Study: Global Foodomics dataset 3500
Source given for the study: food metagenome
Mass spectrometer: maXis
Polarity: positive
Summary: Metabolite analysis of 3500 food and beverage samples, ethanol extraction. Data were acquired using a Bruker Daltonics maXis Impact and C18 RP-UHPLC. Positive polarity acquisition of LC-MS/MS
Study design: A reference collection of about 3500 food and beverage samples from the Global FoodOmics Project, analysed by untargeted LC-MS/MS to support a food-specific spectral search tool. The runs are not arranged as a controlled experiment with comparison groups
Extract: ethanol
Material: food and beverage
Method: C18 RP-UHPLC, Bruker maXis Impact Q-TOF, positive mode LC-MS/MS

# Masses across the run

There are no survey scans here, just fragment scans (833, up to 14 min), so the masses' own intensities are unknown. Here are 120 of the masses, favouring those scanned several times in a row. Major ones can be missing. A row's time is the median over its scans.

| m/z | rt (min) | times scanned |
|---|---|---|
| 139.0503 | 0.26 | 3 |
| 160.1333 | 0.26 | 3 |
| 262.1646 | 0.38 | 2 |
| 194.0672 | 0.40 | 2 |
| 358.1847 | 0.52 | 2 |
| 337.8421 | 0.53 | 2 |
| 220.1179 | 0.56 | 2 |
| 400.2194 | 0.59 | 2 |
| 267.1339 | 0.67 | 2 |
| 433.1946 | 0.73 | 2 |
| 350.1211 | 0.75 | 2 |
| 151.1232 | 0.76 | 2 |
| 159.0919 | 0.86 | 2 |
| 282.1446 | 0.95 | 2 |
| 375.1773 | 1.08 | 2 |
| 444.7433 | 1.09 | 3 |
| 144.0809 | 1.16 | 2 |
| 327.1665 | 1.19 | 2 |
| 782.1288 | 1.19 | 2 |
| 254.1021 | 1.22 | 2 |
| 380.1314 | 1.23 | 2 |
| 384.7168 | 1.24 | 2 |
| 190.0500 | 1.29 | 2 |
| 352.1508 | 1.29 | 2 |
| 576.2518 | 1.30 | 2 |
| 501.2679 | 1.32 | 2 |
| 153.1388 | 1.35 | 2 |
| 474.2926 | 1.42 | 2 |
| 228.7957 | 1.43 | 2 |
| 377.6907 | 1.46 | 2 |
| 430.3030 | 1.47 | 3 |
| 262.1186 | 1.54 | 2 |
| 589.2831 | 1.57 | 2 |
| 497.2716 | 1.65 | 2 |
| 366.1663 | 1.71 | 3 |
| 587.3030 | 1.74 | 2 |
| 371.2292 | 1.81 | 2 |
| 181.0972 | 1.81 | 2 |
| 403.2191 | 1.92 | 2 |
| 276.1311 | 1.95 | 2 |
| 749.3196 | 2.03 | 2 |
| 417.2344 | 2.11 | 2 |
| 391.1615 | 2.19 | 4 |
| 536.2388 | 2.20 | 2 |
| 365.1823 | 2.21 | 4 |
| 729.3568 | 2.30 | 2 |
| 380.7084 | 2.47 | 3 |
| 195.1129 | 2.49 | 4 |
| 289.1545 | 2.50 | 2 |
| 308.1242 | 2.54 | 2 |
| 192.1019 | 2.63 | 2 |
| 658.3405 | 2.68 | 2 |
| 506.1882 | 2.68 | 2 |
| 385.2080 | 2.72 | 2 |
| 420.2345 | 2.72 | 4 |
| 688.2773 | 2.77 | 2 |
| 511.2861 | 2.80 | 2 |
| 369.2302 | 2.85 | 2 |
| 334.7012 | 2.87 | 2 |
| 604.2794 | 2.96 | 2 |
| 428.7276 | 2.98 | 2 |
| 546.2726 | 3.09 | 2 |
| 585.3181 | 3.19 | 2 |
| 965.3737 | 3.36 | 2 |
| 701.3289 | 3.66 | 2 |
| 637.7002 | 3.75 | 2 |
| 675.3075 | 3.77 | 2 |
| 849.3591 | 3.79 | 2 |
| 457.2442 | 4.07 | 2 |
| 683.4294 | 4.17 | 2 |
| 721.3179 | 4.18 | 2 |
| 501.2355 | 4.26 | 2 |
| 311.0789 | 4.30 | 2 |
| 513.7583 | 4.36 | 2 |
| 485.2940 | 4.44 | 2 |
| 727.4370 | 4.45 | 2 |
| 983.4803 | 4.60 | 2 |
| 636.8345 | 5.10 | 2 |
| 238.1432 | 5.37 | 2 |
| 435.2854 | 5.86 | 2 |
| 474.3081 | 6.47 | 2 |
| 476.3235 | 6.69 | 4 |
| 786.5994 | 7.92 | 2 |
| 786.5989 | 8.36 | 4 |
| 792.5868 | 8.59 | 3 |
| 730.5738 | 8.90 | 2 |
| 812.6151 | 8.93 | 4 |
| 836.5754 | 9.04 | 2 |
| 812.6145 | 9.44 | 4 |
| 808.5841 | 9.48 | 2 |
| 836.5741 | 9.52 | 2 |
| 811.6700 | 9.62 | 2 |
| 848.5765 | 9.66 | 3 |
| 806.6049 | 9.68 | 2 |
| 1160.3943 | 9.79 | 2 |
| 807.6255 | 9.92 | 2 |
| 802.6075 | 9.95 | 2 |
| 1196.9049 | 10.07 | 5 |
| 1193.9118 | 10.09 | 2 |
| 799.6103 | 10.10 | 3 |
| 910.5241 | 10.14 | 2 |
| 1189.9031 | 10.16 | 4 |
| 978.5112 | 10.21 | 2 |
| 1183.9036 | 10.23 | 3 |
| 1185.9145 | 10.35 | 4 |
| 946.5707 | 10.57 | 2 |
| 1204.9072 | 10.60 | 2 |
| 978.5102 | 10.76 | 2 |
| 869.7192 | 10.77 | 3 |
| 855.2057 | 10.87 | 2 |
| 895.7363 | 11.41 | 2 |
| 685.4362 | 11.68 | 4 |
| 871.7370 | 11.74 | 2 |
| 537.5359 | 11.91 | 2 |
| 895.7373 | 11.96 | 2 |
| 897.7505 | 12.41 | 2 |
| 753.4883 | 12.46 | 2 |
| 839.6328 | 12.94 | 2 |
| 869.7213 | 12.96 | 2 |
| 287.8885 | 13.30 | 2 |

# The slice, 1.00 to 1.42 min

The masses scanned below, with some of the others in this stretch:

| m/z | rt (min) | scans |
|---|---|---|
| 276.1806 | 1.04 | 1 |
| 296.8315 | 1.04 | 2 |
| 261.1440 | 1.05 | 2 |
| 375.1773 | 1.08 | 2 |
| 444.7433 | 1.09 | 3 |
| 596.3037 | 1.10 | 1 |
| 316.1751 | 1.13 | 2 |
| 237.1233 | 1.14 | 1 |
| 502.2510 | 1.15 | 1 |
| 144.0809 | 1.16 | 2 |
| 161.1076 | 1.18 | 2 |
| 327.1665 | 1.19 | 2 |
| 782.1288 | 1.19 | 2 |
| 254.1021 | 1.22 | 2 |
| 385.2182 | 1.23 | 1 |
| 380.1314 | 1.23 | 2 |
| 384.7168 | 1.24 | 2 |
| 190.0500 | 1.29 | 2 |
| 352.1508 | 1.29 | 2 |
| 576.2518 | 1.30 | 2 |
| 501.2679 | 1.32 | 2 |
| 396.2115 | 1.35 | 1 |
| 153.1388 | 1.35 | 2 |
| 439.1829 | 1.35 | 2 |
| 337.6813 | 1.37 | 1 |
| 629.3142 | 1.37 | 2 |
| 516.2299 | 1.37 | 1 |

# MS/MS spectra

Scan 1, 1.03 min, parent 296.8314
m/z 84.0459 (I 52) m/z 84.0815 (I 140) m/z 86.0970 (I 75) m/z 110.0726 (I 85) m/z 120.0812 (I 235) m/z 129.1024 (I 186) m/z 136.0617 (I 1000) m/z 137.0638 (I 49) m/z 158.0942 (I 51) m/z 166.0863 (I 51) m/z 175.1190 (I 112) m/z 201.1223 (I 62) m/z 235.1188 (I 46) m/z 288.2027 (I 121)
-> Fragments with one fitting formula: 86.0970 C5H12N+, 84.0815 C5H10N+.

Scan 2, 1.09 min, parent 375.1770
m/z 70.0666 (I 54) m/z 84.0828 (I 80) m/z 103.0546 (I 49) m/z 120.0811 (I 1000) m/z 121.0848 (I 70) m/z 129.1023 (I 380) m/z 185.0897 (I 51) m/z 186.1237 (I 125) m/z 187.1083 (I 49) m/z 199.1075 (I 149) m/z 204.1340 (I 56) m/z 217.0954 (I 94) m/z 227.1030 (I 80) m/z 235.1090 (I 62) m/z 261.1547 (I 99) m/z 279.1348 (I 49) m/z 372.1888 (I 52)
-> Fragments with one fitting formula: 120.0811 C8H10N+.

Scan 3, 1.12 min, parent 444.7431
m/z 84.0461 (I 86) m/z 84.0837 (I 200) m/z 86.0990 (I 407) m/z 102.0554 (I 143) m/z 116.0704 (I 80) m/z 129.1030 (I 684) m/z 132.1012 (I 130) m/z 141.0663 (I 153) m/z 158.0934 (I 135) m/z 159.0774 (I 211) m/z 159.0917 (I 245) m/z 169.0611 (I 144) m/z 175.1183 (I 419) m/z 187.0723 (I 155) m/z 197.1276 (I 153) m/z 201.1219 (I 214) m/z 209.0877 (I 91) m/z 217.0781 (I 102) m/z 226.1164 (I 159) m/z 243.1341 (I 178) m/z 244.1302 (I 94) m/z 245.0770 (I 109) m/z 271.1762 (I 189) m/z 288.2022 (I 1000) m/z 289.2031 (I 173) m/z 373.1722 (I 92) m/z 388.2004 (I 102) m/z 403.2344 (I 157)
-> Fragments with one fitting formula: 169.0611 C7H9N2O3+, 159.0917 C10H11N2+, 141.0663 C6H9N2O2+, 116.0704 C5H10NO2+, 102.0554 C4H8NO2+.

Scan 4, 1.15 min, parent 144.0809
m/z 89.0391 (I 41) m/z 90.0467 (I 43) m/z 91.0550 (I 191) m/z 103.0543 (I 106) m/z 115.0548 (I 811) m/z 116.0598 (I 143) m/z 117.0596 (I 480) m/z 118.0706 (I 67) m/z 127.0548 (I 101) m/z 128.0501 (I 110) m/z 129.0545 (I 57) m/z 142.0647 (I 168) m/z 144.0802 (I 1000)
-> Ion formula C10H10N+; adduct and structure open. (p = 1.00). Likely class: Indoles and derivatives.
Annotated peaks: 144.0802: C10H10N+ precursor; 128.0501: C9H6N+ loss of CH4; 127.0548: C10H7+ loss of NH3; 115.0548: C9H7+ loss of CH3N; 103.0543: C8H7+ loss of C2H3N; 91.0550: C7H7+ loss of C3H3N; 89.0391: C7H5+ loss of C3H5N

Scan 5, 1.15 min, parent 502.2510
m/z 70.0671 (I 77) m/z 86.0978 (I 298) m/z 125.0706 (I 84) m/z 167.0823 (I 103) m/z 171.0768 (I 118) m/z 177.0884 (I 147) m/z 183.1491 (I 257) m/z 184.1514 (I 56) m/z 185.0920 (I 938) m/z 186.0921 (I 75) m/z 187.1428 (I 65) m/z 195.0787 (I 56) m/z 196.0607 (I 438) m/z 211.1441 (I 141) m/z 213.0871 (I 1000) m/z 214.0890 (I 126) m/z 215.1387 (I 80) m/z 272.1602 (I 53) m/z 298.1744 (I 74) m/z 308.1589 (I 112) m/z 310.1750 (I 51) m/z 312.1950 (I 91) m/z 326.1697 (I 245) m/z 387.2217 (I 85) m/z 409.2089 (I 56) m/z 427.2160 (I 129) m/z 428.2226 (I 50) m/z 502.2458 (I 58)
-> Likely formula C21H35N5O9 ([M+H]+, ion C21H36N5O9+). (p = 0.99). Likely class: Polypeptides.
Annotated peaks: 409.2089: C19H29N4O6+ loss of C2H7NO3; 272.1602: C12H22N3O4+; 215.1387: C10H19N2O3+; 213.0871: C9H13N2O4+; 211.1441: C11H19N2O2+; 196.0607: C9H10NO4+; 186.0921: C12H12NO+; 185.0920: C8H13N2O3+; 183.1491: C10H19N2O+; 177.0884: C6H13N2O4+; 171.0768: C7H11N2O3+; 167.0823: C8H11N2O2+; 125.0706: C6H9N2O+

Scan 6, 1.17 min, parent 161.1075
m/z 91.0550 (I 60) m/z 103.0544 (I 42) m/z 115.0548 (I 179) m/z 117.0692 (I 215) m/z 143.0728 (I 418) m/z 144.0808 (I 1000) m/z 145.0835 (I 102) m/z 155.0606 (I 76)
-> Likely Tryptamine, NCCc1c[nH]c2ccccc12 (C10H12N2, [M+H]+). (p = 0.83). Likely class: Indoles and derivatives.
Structure candidates for C10H12N2 [M+H]+, most likely first: Tryptamine, NCCc1c[nH]c2ccccc12 (83%); none of these (17%)
Annotated peaks: 144.0808: C10H10N+ loss of NH3; 143.0728: C10H9N+•; 117.0692: C9H9+ loss of CH4N2; 115.0548: C9H7+ loss of CH6N2; 103.0544: C8H7+ loss of C2H6N2; 91.0550: C7H7+ loss of C3H6N2

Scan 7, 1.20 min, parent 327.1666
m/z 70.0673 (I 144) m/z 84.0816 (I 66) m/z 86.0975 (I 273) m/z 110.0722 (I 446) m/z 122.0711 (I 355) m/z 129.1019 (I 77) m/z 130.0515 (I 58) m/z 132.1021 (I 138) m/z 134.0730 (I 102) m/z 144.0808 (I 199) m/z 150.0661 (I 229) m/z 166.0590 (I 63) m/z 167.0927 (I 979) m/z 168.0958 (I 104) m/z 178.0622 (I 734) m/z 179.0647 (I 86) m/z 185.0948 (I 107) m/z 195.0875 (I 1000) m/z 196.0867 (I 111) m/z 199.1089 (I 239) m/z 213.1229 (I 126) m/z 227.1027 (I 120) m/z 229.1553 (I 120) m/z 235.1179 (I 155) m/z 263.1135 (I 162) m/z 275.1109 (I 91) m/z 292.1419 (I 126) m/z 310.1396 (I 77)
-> Ion formula probably C14H23N4O5+. (p = 0.67).
Annotated peaks: 310.1396: C14H20N3O5+ loss of NH3; 263.1135: C12H15N4O3+; 229.1553: C11H21N2O3+ loss of C3H2N2O2; 227.1027: C10H15N2O4+; 213.1229: C10H17N2O3+; 199.1089: C9H15N2O3+; 196.0867: C12H10N3+; 195.0875: C8H11N4O2+; 185.0948: C11H11N3+•; 178.0622: C8H8N3O2+; 150.0661: C7H8N3O+; 144.0808: C10H10N+; 134.0730: C9H10O+•; 132.1021: C6H14NO2+; 122.0711: C6H8N3+; 110.0722: C5H8N3+; 86.0975: C5H12N+; 84.0816: C5H10N+

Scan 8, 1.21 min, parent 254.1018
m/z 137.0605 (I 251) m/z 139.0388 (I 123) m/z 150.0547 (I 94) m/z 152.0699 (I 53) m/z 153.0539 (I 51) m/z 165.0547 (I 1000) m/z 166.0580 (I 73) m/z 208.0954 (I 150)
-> Ion formula C12H16NO5+; adduct and structure open. (p = 1.00).
Annotated peaks: 165.0547: C9H9O3+ loss of C3H7NO2; 150.0547: C8H8NO2+; 139.0388: C7H7O3+; 137.0605: C8H9O2+

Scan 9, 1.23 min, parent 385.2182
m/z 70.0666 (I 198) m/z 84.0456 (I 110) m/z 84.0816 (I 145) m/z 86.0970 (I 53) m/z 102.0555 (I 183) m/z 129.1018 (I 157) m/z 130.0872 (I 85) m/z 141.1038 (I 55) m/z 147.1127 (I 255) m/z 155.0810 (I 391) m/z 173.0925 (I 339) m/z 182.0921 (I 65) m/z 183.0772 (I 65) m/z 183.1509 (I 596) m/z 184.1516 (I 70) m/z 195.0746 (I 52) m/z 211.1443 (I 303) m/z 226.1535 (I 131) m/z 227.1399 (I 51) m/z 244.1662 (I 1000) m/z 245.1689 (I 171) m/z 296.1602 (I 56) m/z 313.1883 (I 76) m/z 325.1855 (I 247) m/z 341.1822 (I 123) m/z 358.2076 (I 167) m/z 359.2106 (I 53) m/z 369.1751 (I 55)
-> Losses from the precursor: HCN to 358.2076. Fragments with one fitting formula: 173.0925 C7H13N2O3+, 147.1127 C6H15N2O2+, 130.0872 C6H12NO2+, 102.0555 C4H8NO2+, 86.0970 C5H12N+, 84.0816 C5H10N+.

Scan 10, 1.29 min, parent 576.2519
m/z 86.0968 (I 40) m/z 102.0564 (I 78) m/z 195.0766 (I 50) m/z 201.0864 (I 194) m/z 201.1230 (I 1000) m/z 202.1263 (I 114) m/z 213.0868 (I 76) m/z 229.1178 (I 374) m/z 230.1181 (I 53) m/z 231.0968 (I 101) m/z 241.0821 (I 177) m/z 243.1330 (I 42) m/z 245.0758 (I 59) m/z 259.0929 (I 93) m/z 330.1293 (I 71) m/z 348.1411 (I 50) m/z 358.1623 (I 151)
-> Likely formula C23H37N5O12 ([M+H]+, ion C23H38N5O12+). (p = 0.99). Likely class: Polypeptides.
Structure candidates for C23H37N5O12 [M+H]+, most likely first: CC(C)CC(NC(=O)C(N)CC(=O)O)C(=O)NC(CCC(=O)O)C(=O)NC(CCC(=O)O)C(=O)NC(C)C(=O)O (in silico) (7%); CCC(C)C(NC(=O)C(N)CC(=O)O)C(=O)NC(CCC(=O)O)C(=O)NC(CCC(=O)O)C(=O)NC(C)C(=O)O (in silico) (5%); none of these (88%)
Annotated peaks: 358.1623: C15H24N3O7+; 348.1411: C13H22N3O8+; 330.1293: C13H20N3O7+; 259.0929: C10H15N2O6+; 241.0821: C10H13N2O5+; 231.0968: C7H13N5O4+•; 230.1181: C14H16NO2+; 229.1178: C8H15N5O3+•; 213.0868: C9H13N2O4+; 201.1230: C9H17N2O3+; 201.0864: C6H11N5O3+•; 195.0766: C9H11N2O3+; 86.0968: C5H12N+

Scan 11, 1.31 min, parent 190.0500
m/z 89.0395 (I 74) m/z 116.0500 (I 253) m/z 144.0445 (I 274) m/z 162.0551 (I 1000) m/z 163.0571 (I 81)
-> C10H7NO3, seen as [M+H]+. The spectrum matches Kynurenic acid, OC(=O)c1cc(O)c2ccccc2n1 (MSI level 2). Ambiguous: 1-oxo-1,2-dihydroisoquinoline-3-carboxylic acid (O=C(O)c1cc2ccccc2c(=O)[nH]1) fits too. Class: Organoheterocyclic compounds / Quinolines and derivatives.
Annotated peaks: 162.0551: C9H8NO2+ loss of CO; 144.0445: C9H6NO+ loss of CH2O2; 116.0500: C8H6N+ loss of C2H2O3; 89.0395: C7H5+

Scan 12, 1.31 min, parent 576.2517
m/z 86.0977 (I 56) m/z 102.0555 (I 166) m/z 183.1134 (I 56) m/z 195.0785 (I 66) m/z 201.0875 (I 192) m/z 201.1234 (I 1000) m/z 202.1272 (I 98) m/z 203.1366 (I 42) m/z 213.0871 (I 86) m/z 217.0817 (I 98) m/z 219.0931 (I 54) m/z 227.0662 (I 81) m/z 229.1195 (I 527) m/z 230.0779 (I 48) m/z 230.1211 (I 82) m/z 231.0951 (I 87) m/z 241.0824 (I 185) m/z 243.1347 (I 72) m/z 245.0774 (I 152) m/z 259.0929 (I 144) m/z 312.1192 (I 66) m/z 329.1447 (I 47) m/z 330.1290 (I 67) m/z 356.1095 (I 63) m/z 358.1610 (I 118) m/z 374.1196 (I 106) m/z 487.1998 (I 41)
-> Likely formula C23H37N5O12 ([M+H]+, ion C23H38N5O12+). (p = 0.98). Likely class: Polypeptides.
Structure candidates for C23H37N5O12 [M+H]+, most likely first: CC(C)CC(NC(=O)C(N)CC(=O)O)C(=O)NC(CCC(=O)O)C(=O)NC(CCC(=O)O)C(=O)NC(C)C(=O)O (in silico) (7%); CCC(C)C(NC(=O)C(N)CC(=O)O)C(=O)NC(CCC(=O)O)C(=O)NC(CCC(=O)O)C(=O)NC(C)C(=O)O (in silico) (5%); none of these (88%)
Annotated peaks: 374.1196: C14H20N3O9+; 358.1610: C15H24N3O7+; 356.1095: C14H18N3O8+; 330.1290: C13H20N3O7+; 329.1447: C12H25O10+; 312.1192: C13H18N3O6+; 259.0929: C10H15N2O6+; 245.0774: C9H13N2O6+; 243.1347: C11H19N2O4+; 241.0824: C10H13N2O5+; 231.0951: C4H15N4O7+; 230.0779: C8H12N3O5+; 229.1195: C10H17N2O4+; 227.0662: C9H11N2O5+; 219.0931: C15H11N2+; 217.0817: C8H13N2O5+; 213.0871: C9H13N2O4+; 201.1234: C9H17N2O3+; 201.0875: C8H13N2O4+; 183.1134: C9H15N2O2+; 102.0555: C4H8NO2+

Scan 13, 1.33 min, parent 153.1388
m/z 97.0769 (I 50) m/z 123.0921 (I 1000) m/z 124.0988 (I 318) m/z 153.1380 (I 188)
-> Ion formula C9H17N2+; adduct and structure open. (p = 1.00). Likely class: Azoles.
Annotated peaks: 153.1380: C9H17N2+ precursor; 123.0921: C7H11N2+ loss of C2H6; 97.0769: C5H9N2+ loss of C4H8

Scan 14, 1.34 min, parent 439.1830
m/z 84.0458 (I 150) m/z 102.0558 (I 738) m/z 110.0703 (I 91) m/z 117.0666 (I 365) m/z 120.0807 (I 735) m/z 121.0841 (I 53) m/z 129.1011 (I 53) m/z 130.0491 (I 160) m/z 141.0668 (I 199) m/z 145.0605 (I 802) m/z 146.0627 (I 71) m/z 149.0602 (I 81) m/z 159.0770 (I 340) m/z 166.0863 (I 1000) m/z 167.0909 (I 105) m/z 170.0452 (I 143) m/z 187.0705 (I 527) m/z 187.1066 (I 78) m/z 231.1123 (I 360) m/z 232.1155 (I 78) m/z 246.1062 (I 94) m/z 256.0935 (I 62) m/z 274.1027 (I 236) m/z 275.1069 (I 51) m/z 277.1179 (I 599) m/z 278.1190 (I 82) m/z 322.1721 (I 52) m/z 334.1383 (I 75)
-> Likely formula C19H26N4O8 ([M+H]+, ion C19H27N4O8+). (p = 0.99). Likely class: Polypeptides.
Structure candidates for C19H26N4O8 [M+H]+, most likely first: NC(CO)C(=O)NCC(=O)NC(CCC(=O)O)C(=O)NC(Cc1ccccc1)C(=O)O (in silico) (23%); none of these (77%)
Annotated peaks: 277.1179: C14H17N2O4+; 256.0935: C10H14N3O5+; 170.0452: C7H8NO4+; 166.0863: C9H12NO2+; 159.0770: C6H11N2O3+; 149.0602: C9H9O2+; 145.0605: C5H9N2O3+; 141.0668: C6H9N2O2+; 120.0807: C8H10N+; 117.0666: C4H9N2O2+; 102.0558: C4H8NO2+

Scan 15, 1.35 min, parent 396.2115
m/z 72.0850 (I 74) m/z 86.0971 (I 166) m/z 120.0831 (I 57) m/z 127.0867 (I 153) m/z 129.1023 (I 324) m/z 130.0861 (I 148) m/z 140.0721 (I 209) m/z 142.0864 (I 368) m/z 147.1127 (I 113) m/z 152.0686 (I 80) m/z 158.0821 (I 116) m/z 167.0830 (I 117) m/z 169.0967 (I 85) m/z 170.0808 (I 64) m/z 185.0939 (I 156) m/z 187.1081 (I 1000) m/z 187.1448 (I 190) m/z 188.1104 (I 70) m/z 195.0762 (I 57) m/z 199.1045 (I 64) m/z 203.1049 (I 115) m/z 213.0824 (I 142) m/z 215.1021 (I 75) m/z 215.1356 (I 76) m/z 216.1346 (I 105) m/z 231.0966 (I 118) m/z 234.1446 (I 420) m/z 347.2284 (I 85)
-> Fragments with one fitting formula: 158.0821 C7H12NO3+, 147.1127 C6H15N2O2+, 142.0864 C7H12NO2+, 127.0867 C6H11N2O+, 86.0971 C5H12N+.

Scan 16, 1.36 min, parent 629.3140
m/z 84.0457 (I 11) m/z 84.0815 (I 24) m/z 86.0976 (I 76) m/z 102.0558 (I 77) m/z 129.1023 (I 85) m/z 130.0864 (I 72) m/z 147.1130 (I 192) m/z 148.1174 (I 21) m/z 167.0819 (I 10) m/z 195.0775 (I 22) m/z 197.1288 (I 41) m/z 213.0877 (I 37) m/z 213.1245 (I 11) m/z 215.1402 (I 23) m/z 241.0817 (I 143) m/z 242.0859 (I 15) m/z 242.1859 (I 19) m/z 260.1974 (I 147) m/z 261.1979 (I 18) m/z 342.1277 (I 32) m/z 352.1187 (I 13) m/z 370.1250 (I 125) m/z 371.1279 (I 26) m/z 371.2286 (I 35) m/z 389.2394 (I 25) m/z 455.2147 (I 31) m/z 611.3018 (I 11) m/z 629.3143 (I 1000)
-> Likely formula C27H44N6O11 ([M+H]+, ion C27H45N6O11+). (p = 0.95).
Structure candidates, most likely first: CCC(C)C(NC(=O)C(CCC(=O)O)NC(=O)C(CCC(=O)O)NC(=O)C1CCC(=O)N1)C(=O)NC(CCCCN)C(=O)O as [M+H]+ (in silico) (8%); CC(C)CC(NC(=O)C(CCC(=O)O)NC(=O)C(CCC(=O)O)NC(=O)C1CCC(=O)N1)C(=O)NC(CCCCN)C(=O)O as [M+H]+ (in silico) (7%); CC(C)CC(NC(=O)C(CCC(=O)O)NC(=O)C(CCC(=O)O)NC(=O)C(N)CCC(=O)O)C(=O)NC(CCCCN)C(=O)O as [M+H-H2O]+ (3%); none of these (82%)
Annotated peaks: 629.3143: C27H45N6O11+ precursor; 455.2147: C20H31N4O8+; 389.2394: C17H33N4O6+; 370.1250: C15H20N3O8+; 260.1974: C12H26N3O3+; 241.0817: C10H13N2O5+; 215.1402: C10H19N2O3+; 213.1245: C10H17N2O3+; 213.0877: C9H13N2O4+; 197.1288: C10H17N2O2+; 195.0775: C9H11N2O3+; 167.0819: C8H11N2O2+; 147.1130: C6H15N2O2+; 130.0864: C6H12NO2+; 102.0558: C4H8NO2+; 84.0815: C5H10N+

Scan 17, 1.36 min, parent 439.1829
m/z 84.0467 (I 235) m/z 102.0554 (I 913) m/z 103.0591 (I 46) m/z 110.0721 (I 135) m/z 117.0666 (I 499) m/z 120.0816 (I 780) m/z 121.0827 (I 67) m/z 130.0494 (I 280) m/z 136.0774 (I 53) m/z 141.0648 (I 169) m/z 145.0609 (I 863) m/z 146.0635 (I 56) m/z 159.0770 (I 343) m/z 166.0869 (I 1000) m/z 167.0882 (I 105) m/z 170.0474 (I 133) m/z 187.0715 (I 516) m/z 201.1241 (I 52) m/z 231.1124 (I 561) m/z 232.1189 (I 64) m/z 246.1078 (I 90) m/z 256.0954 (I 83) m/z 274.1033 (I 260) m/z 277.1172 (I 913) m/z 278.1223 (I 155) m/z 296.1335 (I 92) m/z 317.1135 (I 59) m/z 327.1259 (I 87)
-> Likely formula C19H26N4O8 ([M+H]+, ion C19H27N4O8+). (p = 0.99). Likely class: Polypeptides.
Structure candidates for C19H26N4O8 [M+H]+, most likely first: NC(CO)C(=O)NCC(=O)NC(CCC(=O)O)C(=O)NC(Cc1ccccc1)C(=O)O (in silico) (23%); none of these (77%)
Annotated peaks: 317.1135: C16H17N2O5+; 274.1033: C10H16N3O6+; 232.1189: C10H18NO5+; 231.1124: C13H15N2O2+; 201.1241: C9H17N2O3+; 187.0715: C7H11N2O4+; 170.0474: C10H6N2O+•; 166.0869: C9H12NO2+; 159.0770: C6H11N2O3+; 145.0609: C5H9N2O3+; 130.0494: C5H8NO3+; 120.0816: C8H10N+; 117.0666: C4H9N2O2+; 110.0721: C5H8N3+; 102.0554: C4H8NO2+

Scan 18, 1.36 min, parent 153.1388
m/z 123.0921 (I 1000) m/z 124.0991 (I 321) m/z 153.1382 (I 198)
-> Ion formula C9H17N2+; adduct and structure open. (p = 1.00). Likely class: Azoles.
Annotated peaks: 153.1382: C9H17N2+ precursor; 123.0921: C7H11N2+ loss of C2H6

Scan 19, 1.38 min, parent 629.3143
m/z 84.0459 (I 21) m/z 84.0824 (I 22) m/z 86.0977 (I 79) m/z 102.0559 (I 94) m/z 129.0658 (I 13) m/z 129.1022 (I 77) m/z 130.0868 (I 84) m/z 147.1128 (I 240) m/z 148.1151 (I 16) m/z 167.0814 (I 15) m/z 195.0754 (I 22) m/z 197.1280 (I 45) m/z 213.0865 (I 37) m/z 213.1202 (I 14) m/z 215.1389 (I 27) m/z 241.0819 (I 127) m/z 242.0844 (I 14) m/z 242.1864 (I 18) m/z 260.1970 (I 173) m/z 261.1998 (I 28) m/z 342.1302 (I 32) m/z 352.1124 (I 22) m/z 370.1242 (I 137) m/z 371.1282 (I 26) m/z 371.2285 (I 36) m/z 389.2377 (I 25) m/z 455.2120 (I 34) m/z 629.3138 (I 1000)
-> Likely formula C27H44N6O11 ([M+H]+, ion C27H45N6O11+). (p = 0.95). Likely class: Polypeptides.
Structure candidates, most likely first: CCC(C)C(NC(=O)C(CCC(=O)O)NC(=O)C(CCC(=O)O)NC(=O)C1CCC(=O)N1)C(=O)NC(CCCCN)C(=O)O as [M+H]+ (in silico) (8%); CC(C)CC(NC(=O)C(CCC(=O)O)NC(=O)C(CCC(=O)O)NC(=O)C1CCC(=O)N1)C(=O)NC(CCCCN)C(=O)O as [M+H]+ (in silico) (7%); CC(C)CC(NC(=O)C(CCC(=O)O)NC(=O)C(CCC(=O)O)NC(=O)C(N)CCC(=O)O)C(=O)NC(CCCCN)C(=O)O as [M+H-H2O]+ (3%); none of these (82%)
Annotated peaks: 629.3138: C27H45N6O11+ precursor; 389.2377: C12H33N6O8+; 342.1302: C14H20N3O7+; 260.1970: C12H26N3O3+; 242.1864: C12H24N3O2+; 241.0819: C10H13N2O5+; 215.1389: C10H19N2O3+; 213.1202: C5H17N4O5+; 167.0814: C8H11N2O2+; 147.1128: C6H15N2O2+; 130.0868: C6H12NO2+; 129.0658: C5H9N2O2+; 102.0559: C4H8NO2+

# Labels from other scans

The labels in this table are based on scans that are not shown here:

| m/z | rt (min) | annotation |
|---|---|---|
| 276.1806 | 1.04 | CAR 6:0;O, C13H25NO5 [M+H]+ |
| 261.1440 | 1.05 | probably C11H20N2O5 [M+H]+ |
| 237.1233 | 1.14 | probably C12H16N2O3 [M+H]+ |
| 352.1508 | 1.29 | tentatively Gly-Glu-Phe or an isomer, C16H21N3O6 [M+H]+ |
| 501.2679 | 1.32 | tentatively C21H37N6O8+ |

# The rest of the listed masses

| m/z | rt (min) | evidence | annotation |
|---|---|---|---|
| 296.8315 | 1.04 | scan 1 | unassigned |
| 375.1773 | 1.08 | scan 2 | unassigned |
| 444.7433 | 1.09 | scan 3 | unassigned |
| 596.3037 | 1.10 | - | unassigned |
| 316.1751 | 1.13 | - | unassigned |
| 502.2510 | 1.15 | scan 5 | probably C21H35N5O9 [M+H]+ |
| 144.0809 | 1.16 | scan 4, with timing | probably [M+H-NH3]+ of the molecule that gives 161.1076 (likely Tryptamine) |
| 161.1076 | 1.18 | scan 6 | likely Tryptamine, C10H12N2 [M+H]+ |
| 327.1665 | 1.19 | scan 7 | tentatively C14H23N4O5+ |
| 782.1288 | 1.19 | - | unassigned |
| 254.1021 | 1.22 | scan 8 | C12H16NO5+ |
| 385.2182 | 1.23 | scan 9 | unassigned |
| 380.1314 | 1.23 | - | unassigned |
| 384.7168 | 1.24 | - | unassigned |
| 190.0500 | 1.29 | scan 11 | putatively Kynurenic acid or an isomer, C10H7NO3 [M+H]+ |
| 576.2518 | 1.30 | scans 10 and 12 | probably C23H37N5O12 [M+H]+ |
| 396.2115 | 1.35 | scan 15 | unassigned |
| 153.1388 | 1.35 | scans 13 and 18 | C9H17N2+ |
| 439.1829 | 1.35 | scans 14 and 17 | probably C19H26N4O8 [M+H]+ |
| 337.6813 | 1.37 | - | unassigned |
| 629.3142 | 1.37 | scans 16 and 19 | probably C27H44N6O11 [M+H]+ |
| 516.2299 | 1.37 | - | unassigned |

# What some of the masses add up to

- At 1.18 min, 2 masses probably come from one molecule, likely Tryptamine (C10H12N2): 161.1076 [M+H]+ and 144.0809 [M+H-NH3]+.